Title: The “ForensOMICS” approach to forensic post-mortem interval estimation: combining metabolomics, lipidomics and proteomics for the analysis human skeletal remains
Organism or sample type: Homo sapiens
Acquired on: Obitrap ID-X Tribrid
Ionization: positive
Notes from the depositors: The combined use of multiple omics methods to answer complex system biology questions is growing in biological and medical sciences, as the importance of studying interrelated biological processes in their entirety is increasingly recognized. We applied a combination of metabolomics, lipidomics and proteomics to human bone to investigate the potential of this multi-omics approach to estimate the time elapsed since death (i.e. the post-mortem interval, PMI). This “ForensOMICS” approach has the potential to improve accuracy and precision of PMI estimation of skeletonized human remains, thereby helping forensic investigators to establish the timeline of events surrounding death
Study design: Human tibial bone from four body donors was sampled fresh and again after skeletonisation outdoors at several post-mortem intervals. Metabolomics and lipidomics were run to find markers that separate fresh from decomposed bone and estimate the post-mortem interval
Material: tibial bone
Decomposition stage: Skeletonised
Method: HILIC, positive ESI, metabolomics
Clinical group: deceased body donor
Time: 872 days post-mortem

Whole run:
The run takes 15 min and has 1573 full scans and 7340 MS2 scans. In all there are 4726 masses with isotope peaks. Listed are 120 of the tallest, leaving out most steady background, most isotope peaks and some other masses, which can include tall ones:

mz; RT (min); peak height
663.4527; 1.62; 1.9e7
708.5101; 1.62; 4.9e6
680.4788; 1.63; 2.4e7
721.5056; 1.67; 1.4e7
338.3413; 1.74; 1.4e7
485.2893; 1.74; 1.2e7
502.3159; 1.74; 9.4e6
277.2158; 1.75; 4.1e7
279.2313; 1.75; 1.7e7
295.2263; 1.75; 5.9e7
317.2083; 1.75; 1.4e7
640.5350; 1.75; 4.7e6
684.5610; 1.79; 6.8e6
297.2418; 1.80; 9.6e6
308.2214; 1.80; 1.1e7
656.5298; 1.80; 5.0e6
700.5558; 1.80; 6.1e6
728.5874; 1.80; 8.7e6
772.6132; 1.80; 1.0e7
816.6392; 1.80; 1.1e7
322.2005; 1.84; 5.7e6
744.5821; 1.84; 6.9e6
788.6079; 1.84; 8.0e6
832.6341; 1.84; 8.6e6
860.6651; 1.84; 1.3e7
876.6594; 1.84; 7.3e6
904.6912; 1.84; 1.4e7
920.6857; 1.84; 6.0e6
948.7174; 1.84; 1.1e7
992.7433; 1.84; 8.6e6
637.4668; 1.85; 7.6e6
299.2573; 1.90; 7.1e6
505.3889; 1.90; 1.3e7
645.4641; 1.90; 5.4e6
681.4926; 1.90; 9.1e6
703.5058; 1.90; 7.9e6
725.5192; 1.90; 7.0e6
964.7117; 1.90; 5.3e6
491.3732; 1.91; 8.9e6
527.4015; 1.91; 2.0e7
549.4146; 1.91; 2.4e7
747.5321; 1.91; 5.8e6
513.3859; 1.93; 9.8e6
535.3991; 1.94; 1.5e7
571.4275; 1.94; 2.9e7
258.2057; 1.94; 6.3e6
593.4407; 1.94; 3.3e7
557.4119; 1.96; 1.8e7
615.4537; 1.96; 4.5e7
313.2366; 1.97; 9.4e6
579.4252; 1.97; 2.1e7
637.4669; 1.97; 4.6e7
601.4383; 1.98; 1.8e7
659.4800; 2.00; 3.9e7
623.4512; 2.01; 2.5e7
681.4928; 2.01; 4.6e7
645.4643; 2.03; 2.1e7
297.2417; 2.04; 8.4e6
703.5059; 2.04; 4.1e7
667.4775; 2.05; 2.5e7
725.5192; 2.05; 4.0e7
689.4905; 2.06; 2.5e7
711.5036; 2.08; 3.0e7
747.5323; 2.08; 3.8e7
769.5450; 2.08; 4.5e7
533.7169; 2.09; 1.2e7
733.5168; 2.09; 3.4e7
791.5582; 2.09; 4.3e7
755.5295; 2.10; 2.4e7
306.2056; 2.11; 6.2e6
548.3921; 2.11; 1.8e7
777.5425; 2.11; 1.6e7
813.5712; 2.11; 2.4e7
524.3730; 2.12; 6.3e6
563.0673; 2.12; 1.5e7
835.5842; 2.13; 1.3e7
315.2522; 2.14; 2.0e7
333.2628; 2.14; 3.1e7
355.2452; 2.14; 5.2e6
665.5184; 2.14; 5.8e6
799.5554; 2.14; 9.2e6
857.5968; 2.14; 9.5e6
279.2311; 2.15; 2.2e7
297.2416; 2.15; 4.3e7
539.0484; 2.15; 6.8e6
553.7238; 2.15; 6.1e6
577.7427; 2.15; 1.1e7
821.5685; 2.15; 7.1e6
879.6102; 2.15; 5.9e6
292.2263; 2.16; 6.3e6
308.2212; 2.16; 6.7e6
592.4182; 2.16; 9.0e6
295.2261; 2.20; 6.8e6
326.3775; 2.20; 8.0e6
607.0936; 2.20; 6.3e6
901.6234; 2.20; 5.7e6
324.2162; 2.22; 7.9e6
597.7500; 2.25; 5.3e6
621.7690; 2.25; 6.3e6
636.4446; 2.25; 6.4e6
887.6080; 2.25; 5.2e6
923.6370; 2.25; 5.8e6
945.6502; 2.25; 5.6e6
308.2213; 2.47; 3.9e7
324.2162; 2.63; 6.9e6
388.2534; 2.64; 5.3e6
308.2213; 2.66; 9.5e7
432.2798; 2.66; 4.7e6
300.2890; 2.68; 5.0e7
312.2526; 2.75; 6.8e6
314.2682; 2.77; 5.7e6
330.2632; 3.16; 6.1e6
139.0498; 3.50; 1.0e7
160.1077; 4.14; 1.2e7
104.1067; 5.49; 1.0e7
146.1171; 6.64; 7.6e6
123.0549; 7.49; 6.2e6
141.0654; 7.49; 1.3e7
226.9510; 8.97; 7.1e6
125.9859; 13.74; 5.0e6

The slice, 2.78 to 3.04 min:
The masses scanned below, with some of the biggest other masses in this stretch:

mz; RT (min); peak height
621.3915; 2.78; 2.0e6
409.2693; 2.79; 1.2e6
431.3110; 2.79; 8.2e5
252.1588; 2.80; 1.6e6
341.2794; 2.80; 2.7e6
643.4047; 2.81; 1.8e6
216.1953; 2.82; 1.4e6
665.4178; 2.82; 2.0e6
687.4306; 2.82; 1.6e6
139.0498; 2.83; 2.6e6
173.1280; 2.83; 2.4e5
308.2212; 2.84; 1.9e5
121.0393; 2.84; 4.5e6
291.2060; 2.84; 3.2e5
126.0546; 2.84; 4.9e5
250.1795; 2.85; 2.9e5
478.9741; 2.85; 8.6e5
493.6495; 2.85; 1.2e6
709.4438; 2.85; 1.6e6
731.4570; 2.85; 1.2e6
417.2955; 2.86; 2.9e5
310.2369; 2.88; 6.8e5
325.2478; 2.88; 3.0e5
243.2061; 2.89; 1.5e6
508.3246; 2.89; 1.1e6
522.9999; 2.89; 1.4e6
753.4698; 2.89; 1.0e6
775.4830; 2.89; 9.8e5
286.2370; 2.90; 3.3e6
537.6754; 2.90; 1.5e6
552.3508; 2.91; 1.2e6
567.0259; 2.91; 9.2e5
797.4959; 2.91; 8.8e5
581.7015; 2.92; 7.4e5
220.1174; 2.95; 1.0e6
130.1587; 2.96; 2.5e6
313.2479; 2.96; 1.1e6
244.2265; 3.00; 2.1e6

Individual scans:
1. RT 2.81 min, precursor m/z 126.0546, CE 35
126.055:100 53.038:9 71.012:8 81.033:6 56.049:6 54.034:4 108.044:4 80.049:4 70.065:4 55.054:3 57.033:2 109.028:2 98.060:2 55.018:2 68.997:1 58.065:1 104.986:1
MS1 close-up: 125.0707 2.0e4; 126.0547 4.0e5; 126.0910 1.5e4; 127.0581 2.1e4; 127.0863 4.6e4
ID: The ion is C6H8NO2+. Estimated probability 1.00.
Peaks: 126.055 C6H8NO2+ precursor; 109.028 C6H5O2+; 108.044 C6H6NO+; 98.060 C5H8NO+; 81.033 C5H5O+; 80.049 C5H6N+; 71.012 C3H3O2+; 70.065 C4H8N+; 68.997 C3HO2+; 57.033 C3H5O+; 56.049 C3H6N+; 55.054 C4H7+; 55.018 C3H3O+; 54.034 C3H4N+; 53.038 C4H5+

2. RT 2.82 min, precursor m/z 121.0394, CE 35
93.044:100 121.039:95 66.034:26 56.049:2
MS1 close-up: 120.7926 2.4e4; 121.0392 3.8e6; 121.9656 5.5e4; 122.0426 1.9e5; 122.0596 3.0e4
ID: The ion is C6H5N2O+. Estimated probability 1.00.
Peaks: 121.039 C6H5N2O+ precursor; 93.044 C5H5N2+; 66.034 C4H4N+

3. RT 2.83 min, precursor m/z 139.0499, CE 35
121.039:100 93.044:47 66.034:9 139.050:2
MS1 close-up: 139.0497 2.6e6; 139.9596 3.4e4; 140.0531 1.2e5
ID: [M+H]+ of C6H6N2O2; probably Urocanic acid, O=C(O)C=Cc1cnc[nH]1 or a near isomer. Estimated probability 0.74. Likely class: Azoles.
Candidates for C6H6N2O2 [M+H]+, with the chance of each: 39% Urocanic acid, O=C(O)C=Cc1cnc[nH]1; 61% something else
Peaks: 139.050 C6H7N2O2+ precursor; 121.039 C6H5N2O+; 93.044 C5H5N2+; 66.034 C4H4N+

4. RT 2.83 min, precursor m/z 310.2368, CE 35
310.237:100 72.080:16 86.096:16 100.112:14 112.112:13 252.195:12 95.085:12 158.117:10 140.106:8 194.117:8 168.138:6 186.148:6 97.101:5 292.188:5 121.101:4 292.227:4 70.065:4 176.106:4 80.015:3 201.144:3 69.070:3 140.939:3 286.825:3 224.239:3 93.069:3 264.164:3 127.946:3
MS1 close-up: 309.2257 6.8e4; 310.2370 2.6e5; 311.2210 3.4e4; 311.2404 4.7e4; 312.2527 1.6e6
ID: The ion is C18H32NO3+. Estimated probability 0.99.
Peaks: 310.237 C18H32NO3+ precursor; 292.227 C18H30NO2+; 252.195 C15H26NO2+; 194.117 C11H16NO2+; 186.148 C10H20NO2+; 168.138 C10H18NO+; 158.117 C8H16NO2+; 140.106 C8H14NO+; 121.101 C9H13+; 112.112 C7H14N+; 100.112 C6H14N+; 97.101 C7H13+; 95.085 C7H11+; 93.069 C7H9+; 86.096 C5H12N+; 72.080 C4H10N+; 70.065 C4H8N+; 69.070 C5H9+

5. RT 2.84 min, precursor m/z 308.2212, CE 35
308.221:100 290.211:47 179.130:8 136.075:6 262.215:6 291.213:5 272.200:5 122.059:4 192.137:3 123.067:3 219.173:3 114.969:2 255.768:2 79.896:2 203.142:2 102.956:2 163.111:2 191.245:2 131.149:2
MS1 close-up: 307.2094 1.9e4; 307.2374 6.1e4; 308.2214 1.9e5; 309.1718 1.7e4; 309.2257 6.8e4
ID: C18H30NO3+; most likely C18H29NO3 as [M+H]+. No structure assigned. Estimated probability 0.97.
Peaks: 308.221 C18H30NO3+ precursor; 290.211 C18H28NO2+; 272.200 C18H26NO+; 262.215 C17H28NO+; 219.173 C15H23O+; 203.142 C14H19O+; 192.137 C12H18NO+; 179.130 C11H17NO+•; 163.111 C11H15O+; 136.075 C8H10NO+; 122.059 C7H8NO+

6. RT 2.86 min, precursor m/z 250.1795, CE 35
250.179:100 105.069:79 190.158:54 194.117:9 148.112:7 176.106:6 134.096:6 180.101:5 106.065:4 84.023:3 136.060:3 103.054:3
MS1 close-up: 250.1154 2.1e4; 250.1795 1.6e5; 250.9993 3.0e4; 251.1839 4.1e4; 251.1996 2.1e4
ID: C15H24NO2+; most likely C15H23NO2 as [M+H]+. No structure assigned. Estimated probability 0.99.
Candidates for C15H23NO2 [M+H]+, with the chance of each: 18% methyl 4-methyl-2-(2-phenylethylamino)pentanoate, COC(=O)C(CC(C)C)NCCc1ccccc1; 82% something else
Peaks: 250.179 C15H24NO2+ precursor; 194.117 C11H16NO2+; 190.158 C13H20N+; 180.101 C10H14NO2+; 176.106 C11H14NO+; 148.112 C10H14N+; 134.096 C9H12N+; 106.065 C7H8N+; 105.069 C8H9+

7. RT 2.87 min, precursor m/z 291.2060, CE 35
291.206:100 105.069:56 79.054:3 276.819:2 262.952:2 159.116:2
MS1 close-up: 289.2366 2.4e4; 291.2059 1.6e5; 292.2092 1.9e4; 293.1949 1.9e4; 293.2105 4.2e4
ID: Ion formula probably C17H27N2O2+. Estimated probability 0.76.
Candidates for C17H26N2O2 [M+H]+, with the chance of each: 26% CC(=O)N(CCC(=O)NCC(C)C)Cc1ccc(C)cc1; 5% tert-butyl 4-(2-phenylethyl)piperazine-1-carboxylate, CC(C)(C)OC(=O)N1CCN(CCc2ccccc2)CC1; 4% 3-[acetyl-[(2-methylphenyl)methyl]amino]-N-butylpropanamide, CCCCNC(=O)CCN(Cc1ccccc1C)C(C)=O; 65% something else
Peaks: 291.206 C17H27N2O2+ precursor; 159.116 C12H15+; 105.069 C8H9+; 79.054 C6H7+

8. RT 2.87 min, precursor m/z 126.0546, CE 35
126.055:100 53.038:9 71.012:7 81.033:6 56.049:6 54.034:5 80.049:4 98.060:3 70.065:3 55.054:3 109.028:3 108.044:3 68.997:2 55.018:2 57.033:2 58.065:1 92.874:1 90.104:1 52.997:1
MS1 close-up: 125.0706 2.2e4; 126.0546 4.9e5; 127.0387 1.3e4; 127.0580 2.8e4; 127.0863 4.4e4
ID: The ion is C6H8NO2+. Estimated probability 1.00.
Peaks: 126.055 C6H8NO2+ precursor; 109.028 C6H5O2+; 108.044 C6H6NO+; 98.060 C5H8NO+; 81.033 C5H5O+; 80.049 C5H6N+; 71.012 C3H3O2+; 70.065 C4H8N+; 68.997 C3HO2+; 57.033 C3H5O+; 56.049 C3H6N+; 55.054 C4H7+; 55.018 C3H3O+; 54.034 C3H4N+; 53.038 C4H5+

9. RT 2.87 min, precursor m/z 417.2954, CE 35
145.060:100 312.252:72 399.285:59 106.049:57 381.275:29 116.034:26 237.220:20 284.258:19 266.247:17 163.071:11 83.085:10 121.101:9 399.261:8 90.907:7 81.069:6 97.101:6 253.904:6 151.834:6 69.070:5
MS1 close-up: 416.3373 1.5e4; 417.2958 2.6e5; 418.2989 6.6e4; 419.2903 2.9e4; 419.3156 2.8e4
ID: C21H41N2O6+; most likely C21H40N2O6 as [M+H]+. No structure assigned. Estimated probability 0.96.
Candidates for C21H40N2O6 [M+H]+, with the chance of each: 15% CCCCCCCCCCCCCC(O)CC(=O)NCC(=O)NC(CO)C(=O)O (in silico); 6% CC(C)CCCCCCCCCCC(O)CC(=O)NCC(=O)NC(CO)C(=O)O (in silico); 79% something else
Peaks: 312.252 C18H34NO3+; 284.258 C17H34NO2+; 266.247 C17H32NO+; 237.220 C16H29O+; 163.071 C5H11N2O4+; 145.060 C5H9N2O3+; 121.101 C9H13+; 116.034 C4H6NO3+; 106.049 C3H8NO3+; 97.101 C7H13+; 83.085 C6H11+; 81.069 C6H9+; 69.070 C5H9+

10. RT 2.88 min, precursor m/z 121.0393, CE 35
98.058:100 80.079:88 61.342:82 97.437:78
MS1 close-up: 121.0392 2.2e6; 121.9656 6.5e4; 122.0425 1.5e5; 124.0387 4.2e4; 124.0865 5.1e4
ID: Comes out with scan 3, and the two masses fit one molecule, C6H6N2O2, as [M+H]+ there and [M+H-H2O]+ here. That would make the ion C6H5N2O+.

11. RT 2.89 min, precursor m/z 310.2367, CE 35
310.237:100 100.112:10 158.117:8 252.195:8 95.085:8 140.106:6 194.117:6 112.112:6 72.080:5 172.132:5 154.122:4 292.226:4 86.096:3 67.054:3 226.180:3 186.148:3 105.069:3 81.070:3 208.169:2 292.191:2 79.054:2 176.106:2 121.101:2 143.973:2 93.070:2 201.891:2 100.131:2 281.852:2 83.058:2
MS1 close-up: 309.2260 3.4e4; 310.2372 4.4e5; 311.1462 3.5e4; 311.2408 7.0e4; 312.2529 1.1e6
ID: Ion formula probably C18H32NO3+. Estimated probability 0.81.
Peaks: 310.237 C18H32NO3+ precursor; 292.226 C18H30NO2+; 252.195 C15H26NO2+; 226.180 C13H24NO2+; 208.169 C13H22NO+; 194.117 C11H16NO2+; 186.148 C10H20NO2+; 172.132 C9H18NO2+; 158.117 C8H16NO2+; 154.122 C9H16NO+; 140.106 C8H14NO+; 121.101 C9H13+; 112.112 C7H14N+; 105.069 C8H9+; 100.112 C6H14N+; 95.085 C7H11+; 93.070 C7H9+; 86.096 C5H12N+; 81.070 C6H9+; 79.054 C6H7+; 72.080 C4H10N+; 67.054 C5H7+

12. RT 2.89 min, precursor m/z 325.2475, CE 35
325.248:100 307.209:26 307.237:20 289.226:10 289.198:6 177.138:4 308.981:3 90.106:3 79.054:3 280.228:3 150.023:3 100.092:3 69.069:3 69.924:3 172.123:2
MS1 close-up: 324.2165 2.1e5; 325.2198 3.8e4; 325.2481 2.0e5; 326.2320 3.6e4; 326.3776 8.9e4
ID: The ion is C18H33N2O3+.

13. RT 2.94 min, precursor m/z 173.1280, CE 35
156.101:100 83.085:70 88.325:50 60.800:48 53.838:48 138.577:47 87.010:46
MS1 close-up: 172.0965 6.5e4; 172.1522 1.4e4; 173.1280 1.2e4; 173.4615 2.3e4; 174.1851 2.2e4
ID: C8H17N2O2+; most likely C8H16N2O2 as [M+H]+. No structure assigned. The spectrum may be mixed.

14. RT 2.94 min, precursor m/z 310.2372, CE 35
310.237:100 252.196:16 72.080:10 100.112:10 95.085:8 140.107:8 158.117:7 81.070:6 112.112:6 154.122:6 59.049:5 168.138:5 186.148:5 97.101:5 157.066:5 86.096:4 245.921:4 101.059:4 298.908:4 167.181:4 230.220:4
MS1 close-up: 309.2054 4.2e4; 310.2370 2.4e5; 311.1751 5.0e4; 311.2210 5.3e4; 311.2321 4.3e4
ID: Ion formula probably C18H32NO3+. Estimated probability 0.81.
Peaks: 310.237 C18H32NO3+ precursor; 252.196 C15H26NO2+; 186.148 C10H20NO2+; 168.138 C10H18NO+; 158.117 C8H16NO2+; 154.122 C9H16NO+; 140.107 C8H14NO+; 112.112 C7H14N+; 101.059 C5H9O2+; 100.112 C6H14N+; 97.101 C7H13+; 95.085 C7H11+; 86.096 C5H12N+; 81.070 C6H9+; 72.080 C4H10N+; 59.049 C3H7O+

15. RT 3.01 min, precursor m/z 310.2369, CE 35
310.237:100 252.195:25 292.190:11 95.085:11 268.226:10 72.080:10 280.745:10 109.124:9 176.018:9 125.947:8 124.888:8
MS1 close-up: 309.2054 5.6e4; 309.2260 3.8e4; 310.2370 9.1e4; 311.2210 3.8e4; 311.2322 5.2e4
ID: Ion formula probably C18H32NO3+. Estimated probability 0.82.
Candidates for C18H31NO3 [M+H]+, with the chance of each: 12% CN(C)CCOC(=O)CC1(C2CCC(O)CC2)C=CCCC1; 4% CC(C)NCC1C(=O)OC2CC(C)C3CCC(O)C3(C)CC21; 84% something else
Peaks: 310.237 C18H32NO3+ precursor; 268.226 C16H30NO2+; 252.195 C15H26NO2+; 95.085 C7H11+; 72.080 C4H10N+

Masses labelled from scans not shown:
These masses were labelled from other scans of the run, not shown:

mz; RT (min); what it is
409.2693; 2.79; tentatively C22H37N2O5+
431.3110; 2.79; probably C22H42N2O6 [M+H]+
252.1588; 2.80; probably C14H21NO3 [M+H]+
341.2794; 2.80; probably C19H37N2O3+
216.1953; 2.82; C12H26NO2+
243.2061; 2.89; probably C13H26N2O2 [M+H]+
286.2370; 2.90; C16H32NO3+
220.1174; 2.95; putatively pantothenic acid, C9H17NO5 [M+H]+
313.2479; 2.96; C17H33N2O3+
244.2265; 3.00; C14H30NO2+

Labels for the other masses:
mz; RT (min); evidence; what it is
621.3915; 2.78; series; probably a PEG-type polymer or detergent, in a series with steps of C2H4O
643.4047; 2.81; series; probably a PEG-type polymer or detergent, in a series with steps of C2H4O
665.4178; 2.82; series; probably a PEG-type polymer or detergent, in a series with steps of C2H4O
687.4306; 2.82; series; probably a PEG-type polymer or detergent, in a series with steps of C2H4O
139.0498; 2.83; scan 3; likely Urocanic acid or an isomer, C6H6N2O2 [M+H]+
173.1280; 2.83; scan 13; probably C8H16N2O2 [M+H]+ (the spectrum may be mixed)
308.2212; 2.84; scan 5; probably C18H29NO3 [M+H]+
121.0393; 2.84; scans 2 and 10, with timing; probably [M+H-H2O]+ of the molecule that gives 139.0498 (likely Urocanic acid or an isomer)
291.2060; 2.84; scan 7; tentatively C17H27N2O2+
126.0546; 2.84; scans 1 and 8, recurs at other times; C6H8NO2+ (perhaps background, or a peak's tail)
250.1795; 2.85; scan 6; probably C15H23NO2 [M+H]+
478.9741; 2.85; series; probably a PEG-type polymer or detergent, in a series with steps of C2H4O
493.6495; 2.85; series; probably a PEG-type polymer or detergent, in a series with steps of C2H4O
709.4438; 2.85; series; probably a PEG-type polymer or detergent, in a series with steps of C2H4O
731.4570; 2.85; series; probably a PEG-type polymer or detergent, in a series with steps of C2H4O
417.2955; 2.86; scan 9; probably C21H40N2O6 [M+H]+
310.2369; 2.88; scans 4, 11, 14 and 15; C18H32NO3+, in a PEG-type series, so probably a contaminant
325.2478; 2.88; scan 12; probably C18H33N2O3+
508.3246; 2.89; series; probably a PEG-type polymer or detergent, in a series with steps of C2H4O
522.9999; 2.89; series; probably a PEG-type polymer or detergent, in a series with steps of C2H4O
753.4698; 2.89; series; probably a PEG-type polymer or detergent, in a series with steps of C2H4O
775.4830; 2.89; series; probably a PEG-type polymer or detergent, in a series with steps of C2H4O
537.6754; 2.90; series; probably a PEG-type polymer or detergent, in a series with steps of C2H4O
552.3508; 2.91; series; probably a PEG-type polymer or detergent, in a series with steps of C2H4O
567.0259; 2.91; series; probably a PEG-type polymer or detergent, in a series with steps of C2H4O
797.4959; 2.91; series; probably a PEG-type polymer or detergent, in a series with steps of C2H4O
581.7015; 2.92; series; probably a PEG-type polymer or detergent, in a series with steps of C2H4O
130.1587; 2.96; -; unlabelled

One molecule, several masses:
- At 2.83 min, 2 masses probably come from one molecule, likely Urocanic acid or an isomer (C6H6N2O2): 139.0498 [M+H]+ and 121.0393 [M+H-H2O]+.